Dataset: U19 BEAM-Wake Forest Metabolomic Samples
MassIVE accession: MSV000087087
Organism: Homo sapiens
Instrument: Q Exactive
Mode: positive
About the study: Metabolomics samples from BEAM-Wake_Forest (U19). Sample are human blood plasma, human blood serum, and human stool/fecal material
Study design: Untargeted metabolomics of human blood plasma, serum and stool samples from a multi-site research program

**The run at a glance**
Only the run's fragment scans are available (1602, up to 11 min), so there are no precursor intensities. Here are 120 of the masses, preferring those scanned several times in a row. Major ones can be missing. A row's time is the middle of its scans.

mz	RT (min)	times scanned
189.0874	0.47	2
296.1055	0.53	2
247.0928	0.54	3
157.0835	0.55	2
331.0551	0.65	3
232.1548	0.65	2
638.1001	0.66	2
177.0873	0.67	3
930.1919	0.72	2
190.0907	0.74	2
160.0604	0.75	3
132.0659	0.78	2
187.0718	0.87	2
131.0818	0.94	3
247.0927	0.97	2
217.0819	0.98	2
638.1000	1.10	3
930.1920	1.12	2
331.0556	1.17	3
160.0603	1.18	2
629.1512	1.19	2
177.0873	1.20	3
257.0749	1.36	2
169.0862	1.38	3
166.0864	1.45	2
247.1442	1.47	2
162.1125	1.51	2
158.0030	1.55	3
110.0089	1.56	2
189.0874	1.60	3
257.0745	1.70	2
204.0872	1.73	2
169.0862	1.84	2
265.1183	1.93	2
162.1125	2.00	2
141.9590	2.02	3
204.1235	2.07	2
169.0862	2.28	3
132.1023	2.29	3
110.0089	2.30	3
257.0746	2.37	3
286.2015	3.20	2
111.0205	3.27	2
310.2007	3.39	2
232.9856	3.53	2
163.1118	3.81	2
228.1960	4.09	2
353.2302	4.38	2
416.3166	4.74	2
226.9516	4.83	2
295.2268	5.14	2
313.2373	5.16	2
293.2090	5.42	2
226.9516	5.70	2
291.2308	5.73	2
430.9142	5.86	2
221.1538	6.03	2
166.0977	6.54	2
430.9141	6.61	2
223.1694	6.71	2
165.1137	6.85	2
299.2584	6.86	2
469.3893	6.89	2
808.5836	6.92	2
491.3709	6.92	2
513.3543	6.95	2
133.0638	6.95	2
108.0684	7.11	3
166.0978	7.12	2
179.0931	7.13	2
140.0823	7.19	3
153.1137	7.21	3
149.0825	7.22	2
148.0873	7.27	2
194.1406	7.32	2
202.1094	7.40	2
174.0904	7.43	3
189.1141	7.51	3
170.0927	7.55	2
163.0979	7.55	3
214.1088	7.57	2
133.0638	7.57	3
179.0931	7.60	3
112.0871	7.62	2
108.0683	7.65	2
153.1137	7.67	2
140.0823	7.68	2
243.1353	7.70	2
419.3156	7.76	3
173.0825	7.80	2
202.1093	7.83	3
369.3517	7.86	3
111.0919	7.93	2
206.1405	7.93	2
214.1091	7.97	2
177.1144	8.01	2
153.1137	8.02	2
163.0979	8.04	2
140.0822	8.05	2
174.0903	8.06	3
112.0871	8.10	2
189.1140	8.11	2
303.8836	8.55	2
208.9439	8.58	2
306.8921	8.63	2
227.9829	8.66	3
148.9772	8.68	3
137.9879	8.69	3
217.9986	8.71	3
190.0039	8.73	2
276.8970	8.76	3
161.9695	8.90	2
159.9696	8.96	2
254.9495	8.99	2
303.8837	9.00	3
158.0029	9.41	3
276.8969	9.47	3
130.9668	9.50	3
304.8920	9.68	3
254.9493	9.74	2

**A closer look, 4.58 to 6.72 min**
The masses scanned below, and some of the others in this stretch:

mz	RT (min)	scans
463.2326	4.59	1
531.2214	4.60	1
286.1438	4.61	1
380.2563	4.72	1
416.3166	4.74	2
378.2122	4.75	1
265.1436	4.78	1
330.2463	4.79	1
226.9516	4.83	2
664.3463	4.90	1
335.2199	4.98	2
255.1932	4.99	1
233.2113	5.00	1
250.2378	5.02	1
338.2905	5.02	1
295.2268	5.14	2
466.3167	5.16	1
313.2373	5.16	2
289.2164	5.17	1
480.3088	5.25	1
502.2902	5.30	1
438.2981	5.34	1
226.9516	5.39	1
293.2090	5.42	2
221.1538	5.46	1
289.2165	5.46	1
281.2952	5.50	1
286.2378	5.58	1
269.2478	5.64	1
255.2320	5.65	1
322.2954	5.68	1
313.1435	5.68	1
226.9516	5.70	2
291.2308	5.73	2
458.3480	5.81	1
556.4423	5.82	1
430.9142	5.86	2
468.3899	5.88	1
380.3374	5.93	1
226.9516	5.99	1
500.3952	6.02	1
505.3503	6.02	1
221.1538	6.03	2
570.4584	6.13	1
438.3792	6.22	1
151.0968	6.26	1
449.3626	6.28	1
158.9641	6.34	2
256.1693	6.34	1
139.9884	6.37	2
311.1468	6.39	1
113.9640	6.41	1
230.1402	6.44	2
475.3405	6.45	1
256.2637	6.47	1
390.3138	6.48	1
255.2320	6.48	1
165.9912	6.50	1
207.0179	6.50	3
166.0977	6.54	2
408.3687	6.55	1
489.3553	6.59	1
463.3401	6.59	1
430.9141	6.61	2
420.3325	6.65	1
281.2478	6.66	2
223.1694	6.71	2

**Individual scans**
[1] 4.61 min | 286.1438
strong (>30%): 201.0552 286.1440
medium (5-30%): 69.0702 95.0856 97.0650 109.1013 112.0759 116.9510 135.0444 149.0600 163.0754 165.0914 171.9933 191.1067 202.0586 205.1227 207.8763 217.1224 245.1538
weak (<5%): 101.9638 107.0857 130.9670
Ion formula C17H20NO3+; adduct and structure open. Confidence 1.00. Likely class: Benzodioxoles.
Peak formulas, by exact mass: 69.0702 = C5H9+; 95.0856 = C7H11+; 97.0650 = C6H9O+; 107.0857 = C8H11+; 109.1013 = C8H13+; 112.0759 = C6H10NO+; 135.0444 = C8H7O2+; 149.0600 = C9H9O2+; 163.0754 = C10H11O2+; 165.0914 = C10H13O2+; 191.1067 = C12H15O2+ (loss of C5H5NO); 201.0552 = C12H9O3+ (loss of C5H11N); 205.1227 = C13H17O2+ (loss of C4H3NO); 217.1224 = C14H17O2+ (loss of C3H3NO); 286.1440 = C17H20NO3+ precursor

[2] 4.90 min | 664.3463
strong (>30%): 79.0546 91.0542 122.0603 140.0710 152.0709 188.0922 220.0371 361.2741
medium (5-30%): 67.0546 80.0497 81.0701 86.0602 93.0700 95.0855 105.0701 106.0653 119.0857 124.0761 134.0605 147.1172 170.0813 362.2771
C31H55NO12P+; most likely C31H54NO12P as [M+H]+. No structure assigned. Confidence 0.91.
Ranked candidates for C31H54NO12P [M+H]+: CCCCCC=CCC=CCC=CCC=CCCCC(=O)OC(CO)COP(=O)(O)OCCNCC1(O)OCC(O)C(O)C1O (in silico): 0.14; CCCCCC=CCC=CCC=CCC=CCCCC(=O)OCC(O)COP(=O)(O)OCCNCC1(O)OCC(O)C(O)C1O (in silico): 0.08; none of these: 0.78
Peak formulas, by exact mass: 67.0546 = C5H7+; 79.0546 = C6H7+; 80.0497 = C5H6N+; 81.0701 = C6H9+; 86.0602 = C4H8NO+; 91.0542 = C7H7+; 93.0700 = C7H9+; 95.0855 = C7H11+; 105.0701 = C8H9+; 106.0653 = C7H8N+; 119.0857 = C9H11+; 122.0603 = C7H8NO+; 124.0761 = C7H10NO+; 134.0605 = C8H8NO+; 140.0710 = C7H10NO2+; 147.1172 = C11H15+; 152.0709 = C8H10NO2+; 170.0813 = C8H12NO3+; 188.0922 = C8H14NO4+; 220.0371 = C7H11NO5P+; 361.2741 = C23H37O3+

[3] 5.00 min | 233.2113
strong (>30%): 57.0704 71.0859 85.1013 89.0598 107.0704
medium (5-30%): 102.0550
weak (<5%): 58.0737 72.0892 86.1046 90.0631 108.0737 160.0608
Tentatively 2-(2-nonoxyethoxy)ethanol, CCCCCCCCCOCCOCCO (C13H28O3, [M+H]+). Confidence 0.57. Likely class: Organooxygen compounds.
Ranked candidates for C13H28O3 [M+H]+: 2-(2-nonoxyethoxy)ethanol, CCCCCCCCCOCCOCCO: 0.57; 2-[2-(7-methyloctoxy)ethoxy]ethanol, CC(C)CCCCCCOCCOCCO: 0.04; none of these: 0.39
Peak formulas, by exact mass: 57.0704 = C4H9+; 71.0859 = C5H11+; 85.1013 = C6H13+; 107.0704 = C4H11O3+

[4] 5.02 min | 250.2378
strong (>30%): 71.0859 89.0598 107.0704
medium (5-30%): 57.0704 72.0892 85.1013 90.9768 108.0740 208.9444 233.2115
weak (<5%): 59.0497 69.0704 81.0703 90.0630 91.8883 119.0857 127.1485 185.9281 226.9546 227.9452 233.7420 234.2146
Appears at about the same time as scan 3, and together they fit one molecule, C13H28O3, as [M+H]+ there and [M+NH4]+ here. The ion is then C13H32NO3+.
Ranked candidates for C13H28O3 [M+NH4]+: 2-(2-nonoxyethoxy)ethanol, CCCCCCCCCOCCOCCO: 0.41; 2-[2-(7-methyloctoxy)ethoxy]ethanol, CC(C)CCCCCCOCCOCCO: 0.09; 2-[2-(6-methyloctoxy)ethoxy]ethanol, CCC(C)CCCCCOCCOCCO: 0.04; none of these: 0.46
Peak formulas, by exact mass: 57.0704 = C4H9+; 71.0859 = C5H11+; 85.1013 = C6H13+; 107.0704 = C4H11O3+; 233.2115 = C13H29O3+ (loss of NH3)

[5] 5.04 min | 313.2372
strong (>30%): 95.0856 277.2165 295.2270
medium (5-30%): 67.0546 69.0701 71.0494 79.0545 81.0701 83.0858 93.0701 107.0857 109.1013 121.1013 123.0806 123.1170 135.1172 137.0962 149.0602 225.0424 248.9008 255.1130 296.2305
C18H33O4+; most likely C18H32O4 as [M+H]+. No structure assigned. Confidence 0.78.
Peak formulas, by exact mass: 67.0546 = C5H7+; 69.0701 = C5H9+; 71.0494 = C4H7O+; 79.0545 = C6H7+; 81.0701 = C6H9+; 83.0858 = C6H11+; 93.0701 = C7H9+; 95.0856 = C7H11+; 107.0857 = C8H11+; 109.1013 = C8H13+; 121.1013 = C9H13+; 123.0806 = C8H11O+; 123.1170 = C9H15+; 135.1172 = C10H15+; 137.0962 = C9H13O+; 149.0602 = C9H9O2+; 277.2165 = C18H29O2+ (loss of 2 H2O); 295.2270 = C18H31O3+ (loss of H2O)

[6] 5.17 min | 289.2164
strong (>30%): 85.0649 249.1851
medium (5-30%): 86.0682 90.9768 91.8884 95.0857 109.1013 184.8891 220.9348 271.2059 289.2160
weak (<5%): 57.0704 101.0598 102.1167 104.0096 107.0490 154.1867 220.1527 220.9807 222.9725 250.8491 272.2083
Ion formula C19H29O2+; adduct and structure open. Confidence 0.95.
Peak formulas, by exact mass: 57.0704 = C4H9+; 85.0649 = C5H9O+; 95.0857 = C7H11+; 101.0598 = C5H9O2+; 107.0490 = C7H7O+; 109.1013 = C8H13+; 249.1851 = C16H25O2+ (loss of C3H4); 271.2059 = C19H27O+ (loss of H2O); 289.2160 = C19H29O2+ precursor

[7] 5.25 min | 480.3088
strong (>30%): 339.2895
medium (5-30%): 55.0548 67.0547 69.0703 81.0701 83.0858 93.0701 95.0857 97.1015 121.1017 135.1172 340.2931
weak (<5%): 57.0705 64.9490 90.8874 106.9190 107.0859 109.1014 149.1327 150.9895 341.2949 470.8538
lysophosphatidylethanolamine; LPE 18:1; C23H46NO7P; [M+H]+.
Peak formulas, by exact mass: 55.0548 = C4H7+; 57.0705 = C4H9+; 67.0547 = C5H7+; 69.0703 = C5H9+; 81.0701 = C6H9+; 83.0858 = C6H11+; 93.0701 = C7H9+; 95.0857 = C7H11+; 97.1015 = C7H13+; 107.0859 = C8H11+; 109.1014 = C8H13+; 121.1017 = C9H13+; 135.1172 = C10H15+; 149.1327 = C11H17+; 339.2895 = C21H39O3+

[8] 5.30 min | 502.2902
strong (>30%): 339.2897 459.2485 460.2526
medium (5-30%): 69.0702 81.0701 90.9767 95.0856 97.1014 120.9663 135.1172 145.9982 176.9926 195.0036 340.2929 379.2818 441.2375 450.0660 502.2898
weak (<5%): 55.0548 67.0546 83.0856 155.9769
Elutes with scan 7, and the two masses fit one molecule, C23H46NO7P, as [M+H]+ there and [M+Na]+ here. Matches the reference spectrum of LPE 18:1: C23H46NO7P, ion [M+Na]+. Class: lysophosphatidylethanolamine.
Peak formulas, by exact mass: 81.0701 = C6H9+; 83.0856 = C6H11+; 95.0856 = C7H11+; 97.1014 = C7H13+; 135.1172 = C10H15+; 145.9982 = C2H6NNaO3P+; 176.9926 = C3H7NaO5P+; 195.0036 = C3H9NaO6P+; 339.2897 = C21H39O3+; 379.2818 = C21H40NaO4+; 441.2375 = C21H39NaO6P+ (loss of C2H7NO); 459.2485 = C21H41NaO7P+ (loss of C2H5N); 502.2898 = C23H46NNaO7P+ precursor

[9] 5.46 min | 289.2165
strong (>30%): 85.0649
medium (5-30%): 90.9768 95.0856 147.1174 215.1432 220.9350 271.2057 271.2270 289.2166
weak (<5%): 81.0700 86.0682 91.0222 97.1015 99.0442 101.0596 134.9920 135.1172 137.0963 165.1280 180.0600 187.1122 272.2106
Ion formula C19H29O2+; adduct and structure open. Confidence 0.98.
Peak formulas, by exact mass: 81.0700 = C6H9+; 85.0649 = C5H9O+; 95.0856 = C7H11+; 97.1015 = C7H13+; 99.0442 = C5H7O2+; 135.1172 = C10H15+; 147.1174 = C11H15+; 165.1280 = C11H17O+; 187.1122 = C13H15O+; 215.1432 = C15H19O+ (loss of C4H10O); 271.2057 = C19H27O+ (loss of H2O); 289.2166 = C19H29O2+ precursor

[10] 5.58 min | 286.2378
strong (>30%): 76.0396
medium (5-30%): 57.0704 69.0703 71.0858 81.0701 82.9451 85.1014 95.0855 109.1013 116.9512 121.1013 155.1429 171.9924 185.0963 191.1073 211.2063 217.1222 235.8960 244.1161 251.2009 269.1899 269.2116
Ion formula C16H32NO3+; adduct and structure open. Confidence 1.00. Likely class: Carboxylic acids and derivatives.
Peak formulas, by exact mass: 57.0704 = C4H9+; 69.0703 = C5H9+; 71.0858 = C5H11+; 76.0396 = C2H6NO2+; 81.0701 = C6H9+; 85.1014 = C6H13+; 95.0855 = C7H11+; 109.1013 = C8H13+; 121.1013 = C9H13+; 155.1429 = C10H19O+; 211.2063 = C14H27O+ (loss of C2H5NO2); 251.2009 = C16H27O2+ (loss of H2O + NH3); 269.2116 = C16H29O3+ (loss of NH3)

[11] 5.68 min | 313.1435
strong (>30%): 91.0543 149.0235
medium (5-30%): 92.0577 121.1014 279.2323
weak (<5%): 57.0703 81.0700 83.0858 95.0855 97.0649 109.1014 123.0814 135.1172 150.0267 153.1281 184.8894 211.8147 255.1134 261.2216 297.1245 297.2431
[M+H]+ of C19H20O4: Benzyl butyl phthalate, CCCCOC(=O)c1ccccc1C(=O)OCc1ccccc1, or an isomer much like it. Confidence 0.90. Likely class: Benzene and substituted derivatives.
Peak formulas, by exact mass: 91.0543 = C7H7+; 95.0855 = C7H11+; 121.1014 = C9H13+; 149.0235 = C8H5O3+

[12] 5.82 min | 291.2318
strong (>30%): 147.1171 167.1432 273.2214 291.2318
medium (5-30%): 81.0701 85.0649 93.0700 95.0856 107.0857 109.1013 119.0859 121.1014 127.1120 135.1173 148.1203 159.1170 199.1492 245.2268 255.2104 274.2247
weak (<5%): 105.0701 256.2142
Ion formula C19H31O2+; adduct and structure open. Confidence 1.00.
Peak formulas, by exact mass: 81.0701 = C6H9+; 85.0649 = C5H9O+; 93.0700 = C7H9+; 95.0856 = C7H11+; 105.0701 = C8H9+; 107.0857 = C8H11+; 109.1013 = C8H13+; 119.0859 = C9H11+; 121.1014 = C9H13+; 127.1120 = C8H15O+; 135.1173 = C10H15+; 147.1171 = C11H15+; 159.1170 = C12H15+; 167.1432 = C11H19O+; 245.2268 = C18H29+ (loss of CH2O2); 255.2104 = C19H27+ (loss of 2 H2O); 273.2214 = C19H29O+ (loss of H2O); 291.2318 = C19H31O2+ precursor

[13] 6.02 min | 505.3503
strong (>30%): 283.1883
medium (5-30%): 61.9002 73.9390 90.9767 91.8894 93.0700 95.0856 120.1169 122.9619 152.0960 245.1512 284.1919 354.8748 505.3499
C28H50NaO6+; most likely C28H50O6 as [M+Na]+. No structure assigned. This ion alone may not settle the call. Confidence 0.92.
Peak formulas, by exact mass: 93.0700 = C7H9+; 95.0856 = C7H11+; 245.1512 = C14H22NaO2+; 283.1883 = C14H28NaO4+; 505.3499 = C28H50NaO6+ precursor

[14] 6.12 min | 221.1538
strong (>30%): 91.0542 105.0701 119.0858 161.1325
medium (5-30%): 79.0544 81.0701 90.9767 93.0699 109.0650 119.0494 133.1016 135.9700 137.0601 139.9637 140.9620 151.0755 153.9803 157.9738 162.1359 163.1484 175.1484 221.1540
Ion formula C14H21O2+; adduct and structure open. Confidence 0.99.
Peak formulas, by exact mass: 79.0544 = C6H7+; 81.0701 = C6H9+; 91.0542 = C7H7+; 93.0699 = C7H9+; 105.0701 = C8H9+; 109.0650 = C7H9O+; 119.0494 = C8H7O+; 119.0858 = C9H11+; 133.1016 = C10H13+ (loss of C4H8O2); 137.0601 = C8H9O2+ (loss of C6H12); 151.0755 = C9H11O2+ (loss of C5H10); 161.1325 = C12H17+ (loss of C2H4O2); 163.1484 = C12H19+ (loss of C2H2O2); 175.1484 = C13H19+ (loss of CH2O2); 221.1540 = C14H21O2+ precursor

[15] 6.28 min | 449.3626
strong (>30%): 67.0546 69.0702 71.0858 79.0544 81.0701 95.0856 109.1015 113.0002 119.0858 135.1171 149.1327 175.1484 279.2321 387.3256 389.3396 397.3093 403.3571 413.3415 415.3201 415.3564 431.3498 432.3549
Ion formula C28H49O4+; adduct and structure open. Confidence 1.00.
Peak formulas, by exact mass: 67.0546 = C5H7+; 69.0702 = C5H9+; 71.0858 = C5H11+; 79.0544 = C6H7+; 81.0701 = C6H9+; 95.0856 = C7H11+; 109.1015 = C8H13+; 119.0858 = C9H11+; 135.1171 = C10H15+; 149.1327 = C11H17+; 175.1484 = C13H19+; 279.2321 = C18H31O2+; 387.3256 = C26H43O2+ (loss of C2H6O2); 397.3093 = C27H41O2+; 403.3571 = C27H47O2+ (loss of CH2O2); 413.3415 = C28H45O2+ (loss of 2 H2O); 415.3201 = C27H43O3+

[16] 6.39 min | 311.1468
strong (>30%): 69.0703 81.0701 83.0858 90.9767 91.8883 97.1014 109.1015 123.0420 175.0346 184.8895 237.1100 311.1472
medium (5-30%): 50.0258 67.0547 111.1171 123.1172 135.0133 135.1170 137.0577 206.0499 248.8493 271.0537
Ion formula probably C14H24NaO6+. This spectrum alone may not be enough to confirm it. Confidence 0.72.
Peak formulas, by exact mass: 67.0547 = C5H7+; 69.0703 = C5H9+; 81.0701 = C6H9+; 83.0858 = C6H11+; 97.1014 = C7H13+; 109.1015 = C8H13+; 111.1171 = C8H15+; 123.0420 = C5H8NaO2+; 123.1172 = C9H15+; 135.1170 = C10H15+; 137.0577 = C6H10NaO2+; 237.1100 = C11H18NaO4+ (loss of C3H6O2); 311.1472 = C14H24NaO6+ precursor

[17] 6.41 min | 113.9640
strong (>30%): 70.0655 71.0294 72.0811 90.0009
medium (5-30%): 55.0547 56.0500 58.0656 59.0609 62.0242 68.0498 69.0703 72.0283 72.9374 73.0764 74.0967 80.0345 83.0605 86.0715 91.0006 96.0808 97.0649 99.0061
Unassigned.

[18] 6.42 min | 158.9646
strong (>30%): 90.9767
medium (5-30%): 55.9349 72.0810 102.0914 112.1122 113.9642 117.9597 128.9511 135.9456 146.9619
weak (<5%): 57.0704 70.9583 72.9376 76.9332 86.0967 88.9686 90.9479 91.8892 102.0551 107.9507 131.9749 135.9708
Likely salt cluster ion. Confidence 0.80.

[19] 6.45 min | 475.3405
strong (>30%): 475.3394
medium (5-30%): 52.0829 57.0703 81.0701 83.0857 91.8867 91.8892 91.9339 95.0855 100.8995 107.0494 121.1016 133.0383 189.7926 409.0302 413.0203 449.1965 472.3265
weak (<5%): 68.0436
Ion formula probably C27H48NaO5+. This ion alone may not settle the call.

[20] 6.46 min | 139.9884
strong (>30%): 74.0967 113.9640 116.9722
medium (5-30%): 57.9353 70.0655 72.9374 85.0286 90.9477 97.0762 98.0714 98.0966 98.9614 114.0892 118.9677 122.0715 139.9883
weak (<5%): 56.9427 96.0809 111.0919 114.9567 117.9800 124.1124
Likely inorganic or metal-containing ion. This scan alone may not settle the call. Confidence 0.78.

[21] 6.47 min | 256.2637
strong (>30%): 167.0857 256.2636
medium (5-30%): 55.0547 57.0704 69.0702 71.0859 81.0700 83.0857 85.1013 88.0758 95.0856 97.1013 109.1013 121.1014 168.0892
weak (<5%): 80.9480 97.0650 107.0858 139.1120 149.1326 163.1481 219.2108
Ion formula C16H34NO+; adduct and structure open.

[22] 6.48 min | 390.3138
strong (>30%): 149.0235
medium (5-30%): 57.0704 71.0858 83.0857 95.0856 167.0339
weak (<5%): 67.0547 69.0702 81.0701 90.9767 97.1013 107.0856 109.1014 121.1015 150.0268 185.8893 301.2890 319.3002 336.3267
Small ions: 95.0856 C7H11+, 83.0857 C6H11+, 71.0858 C5H11+, 57.0704 C4H9+.

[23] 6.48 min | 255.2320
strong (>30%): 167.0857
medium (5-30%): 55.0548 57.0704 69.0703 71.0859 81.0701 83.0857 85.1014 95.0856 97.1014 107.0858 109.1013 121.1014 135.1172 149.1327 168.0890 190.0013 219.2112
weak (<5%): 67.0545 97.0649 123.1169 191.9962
Ion formula C16H31O2+; adduct and structure open. Much of the strong signal is not assigned to this ion.

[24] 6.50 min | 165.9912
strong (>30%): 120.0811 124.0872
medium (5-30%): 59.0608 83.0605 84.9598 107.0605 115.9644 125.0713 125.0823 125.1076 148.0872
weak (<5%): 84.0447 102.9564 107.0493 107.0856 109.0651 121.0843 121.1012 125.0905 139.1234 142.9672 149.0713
Unknown.

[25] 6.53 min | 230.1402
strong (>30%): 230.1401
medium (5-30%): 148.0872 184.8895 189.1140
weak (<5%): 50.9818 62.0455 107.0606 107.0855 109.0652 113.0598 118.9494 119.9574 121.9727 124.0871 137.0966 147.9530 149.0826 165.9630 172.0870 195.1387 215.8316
Ion formula probably C12H16N5+. This scan alone may not settle the call.

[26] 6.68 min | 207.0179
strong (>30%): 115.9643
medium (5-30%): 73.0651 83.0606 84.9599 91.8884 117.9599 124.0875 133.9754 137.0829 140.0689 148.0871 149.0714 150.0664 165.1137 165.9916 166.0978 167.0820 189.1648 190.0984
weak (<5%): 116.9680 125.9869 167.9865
Small ions: 83.0606 C4H7N2+.

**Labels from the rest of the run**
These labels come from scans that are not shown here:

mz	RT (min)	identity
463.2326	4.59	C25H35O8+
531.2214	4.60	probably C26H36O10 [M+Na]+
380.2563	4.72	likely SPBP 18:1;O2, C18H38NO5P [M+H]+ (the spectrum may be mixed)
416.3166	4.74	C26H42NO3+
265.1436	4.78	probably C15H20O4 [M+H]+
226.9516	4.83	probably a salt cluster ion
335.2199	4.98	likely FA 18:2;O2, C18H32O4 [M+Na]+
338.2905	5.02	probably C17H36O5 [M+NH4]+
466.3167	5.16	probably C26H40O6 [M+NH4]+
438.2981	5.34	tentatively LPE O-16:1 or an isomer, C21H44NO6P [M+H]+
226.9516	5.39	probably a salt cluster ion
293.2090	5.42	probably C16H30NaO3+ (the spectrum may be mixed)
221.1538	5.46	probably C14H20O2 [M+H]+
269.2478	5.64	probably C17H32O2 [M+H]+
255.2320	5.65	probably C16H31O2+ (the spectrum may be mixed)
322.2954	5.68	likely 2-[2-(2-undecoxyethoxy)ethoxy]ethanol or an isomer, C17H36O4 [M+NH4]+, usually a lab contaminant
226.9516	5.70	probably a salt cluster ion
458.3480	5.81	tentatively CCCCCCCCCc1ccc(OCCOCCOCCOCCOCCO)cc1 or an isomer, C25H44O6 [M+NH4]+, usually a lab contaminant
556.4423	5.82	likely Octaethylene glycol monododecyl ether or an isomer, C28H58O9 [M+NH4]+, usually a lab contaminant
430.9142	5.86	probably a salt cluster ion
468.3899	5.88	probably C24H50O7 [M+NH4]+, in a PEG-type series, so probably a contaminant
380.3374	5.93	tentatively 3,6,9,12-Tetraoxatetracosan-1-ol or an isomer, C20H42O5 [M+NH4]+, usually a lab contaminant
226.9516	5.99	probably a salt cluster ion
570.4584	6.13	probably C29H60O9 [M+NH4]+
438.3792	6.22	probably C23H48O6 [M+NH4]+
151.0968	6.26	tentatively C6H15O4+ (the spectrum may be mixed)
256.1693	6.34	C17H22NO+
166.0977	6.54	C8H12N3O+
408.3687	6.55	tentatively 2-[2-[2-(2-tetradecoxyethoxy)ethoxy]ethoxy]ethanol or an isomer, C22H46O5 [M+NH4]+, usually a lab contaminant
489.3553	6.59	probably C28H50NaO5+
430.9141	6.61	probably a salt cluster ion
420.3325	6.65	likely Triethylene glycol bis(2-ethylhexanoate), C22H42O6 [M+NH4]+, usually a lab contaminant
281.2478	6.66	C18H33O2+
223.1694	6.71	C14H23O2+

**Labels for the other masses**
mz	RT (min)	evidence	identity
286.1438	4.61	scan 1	C17H20NO3+
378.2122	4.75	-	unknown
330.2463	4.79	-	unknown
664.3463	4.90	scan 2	probably C31H54NO12P [M+H]+
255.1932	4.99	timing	probably [M+Na]+ of the molecule that gives 233.2113 (tentatively 2-(2-nonoxyethoxy)ethanol), usually a lab contaminant
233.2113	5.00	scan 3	tentatively 2-(2-nonoxyethoxy)ethanol, C13H28O3 [M+H]+, usually a lab contaminant
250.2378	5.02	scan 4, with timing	probably [M+NH4]+ of the molecule that gives 233.2113 (tentatively 2-(2-nonoxyethoxy)ethanol), usually a lab contaminant
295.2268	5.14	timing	probably [M+H-H2O]+ of the molecule that gives 313.2373 (C18H32O4)
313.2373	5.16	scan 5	probably C18H32O4 [M+H]+
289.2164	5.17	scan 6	C19H29O2+
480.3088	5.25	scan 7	LPE 18:1, C23H46NO7P [M+H]+
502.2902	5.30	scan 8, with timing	probably [M+Na]+ of the molecule that gives 480.3088 (LPE 18:1)
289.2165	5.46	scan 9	C19H29O2+
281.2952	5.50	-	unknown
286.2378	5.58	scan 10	C16H32NO3+
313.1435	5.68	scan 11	Benzyl butyl phthalate or an isomer, C19H20O4 [M+H]+, usually a lab contaminant
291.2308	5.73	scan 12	C19H31O2+
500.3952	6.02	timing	probably [M+NH4]+ of the molecule that gives 505.3503 (C28H50O6)
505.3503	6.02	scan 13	probably C28H50O6 [M+Na]+
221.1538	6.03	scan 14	C14H21O2+
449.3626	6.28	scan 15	C28H49O4+
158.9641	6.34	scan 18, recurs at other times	probably a salt cluster ion (perhaps background, or a peak's tail)
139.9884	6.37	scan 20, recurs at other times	probably an inorganic or metal-containing ion (perhaps background, or a peak's tail)
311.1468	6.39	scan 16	tentatively C14H24NaO6+
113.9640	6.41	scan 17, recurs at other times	unknown (perhaps background, or a peak's tail)
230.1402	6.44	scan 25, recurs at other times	tentatively C12H16N5+ (perhaps background, or a peak's tail)
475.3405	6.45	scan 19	tentatively C27H48NaO5+
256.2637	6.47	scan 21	probably C16H34NO+
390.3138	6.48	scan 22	unknown
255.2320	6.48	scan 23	probably C16H31O2+ (the spectrum may be mixed)
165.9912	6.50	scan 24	unknown
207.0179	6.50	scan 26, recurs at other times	unknown (perhaps background, or a peak's tail)
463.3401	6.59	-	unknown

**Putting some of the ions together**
- At 5.00 min, 3 masses probably come from one molecule, tentatively 2-(2-nonoxyethoxy)ethanol (C13H28O3), usually a lab contaminant: 233.2113 [M+H]+, 255.1932 [M+Na]+ and 250.2378 [M+NH4]+.
- At 5.16 min, 2 masses probably come from one molecule, C18H32O4: 313.2373 [M+H]+ and 295.2268 [M+H-H2O]+.
- At 5.25 min, 2 masses probably come from one molecule, LPE 18:1 (C23H46NO7P): 480.3088 [M+H]+ and 502.2902 [M+Na]+.
- At 6.02 min, 2 masses probably come from one molecule, C28H50O6: 505.3503 [M+Na]+ and 500.3952 [M+NH4]+.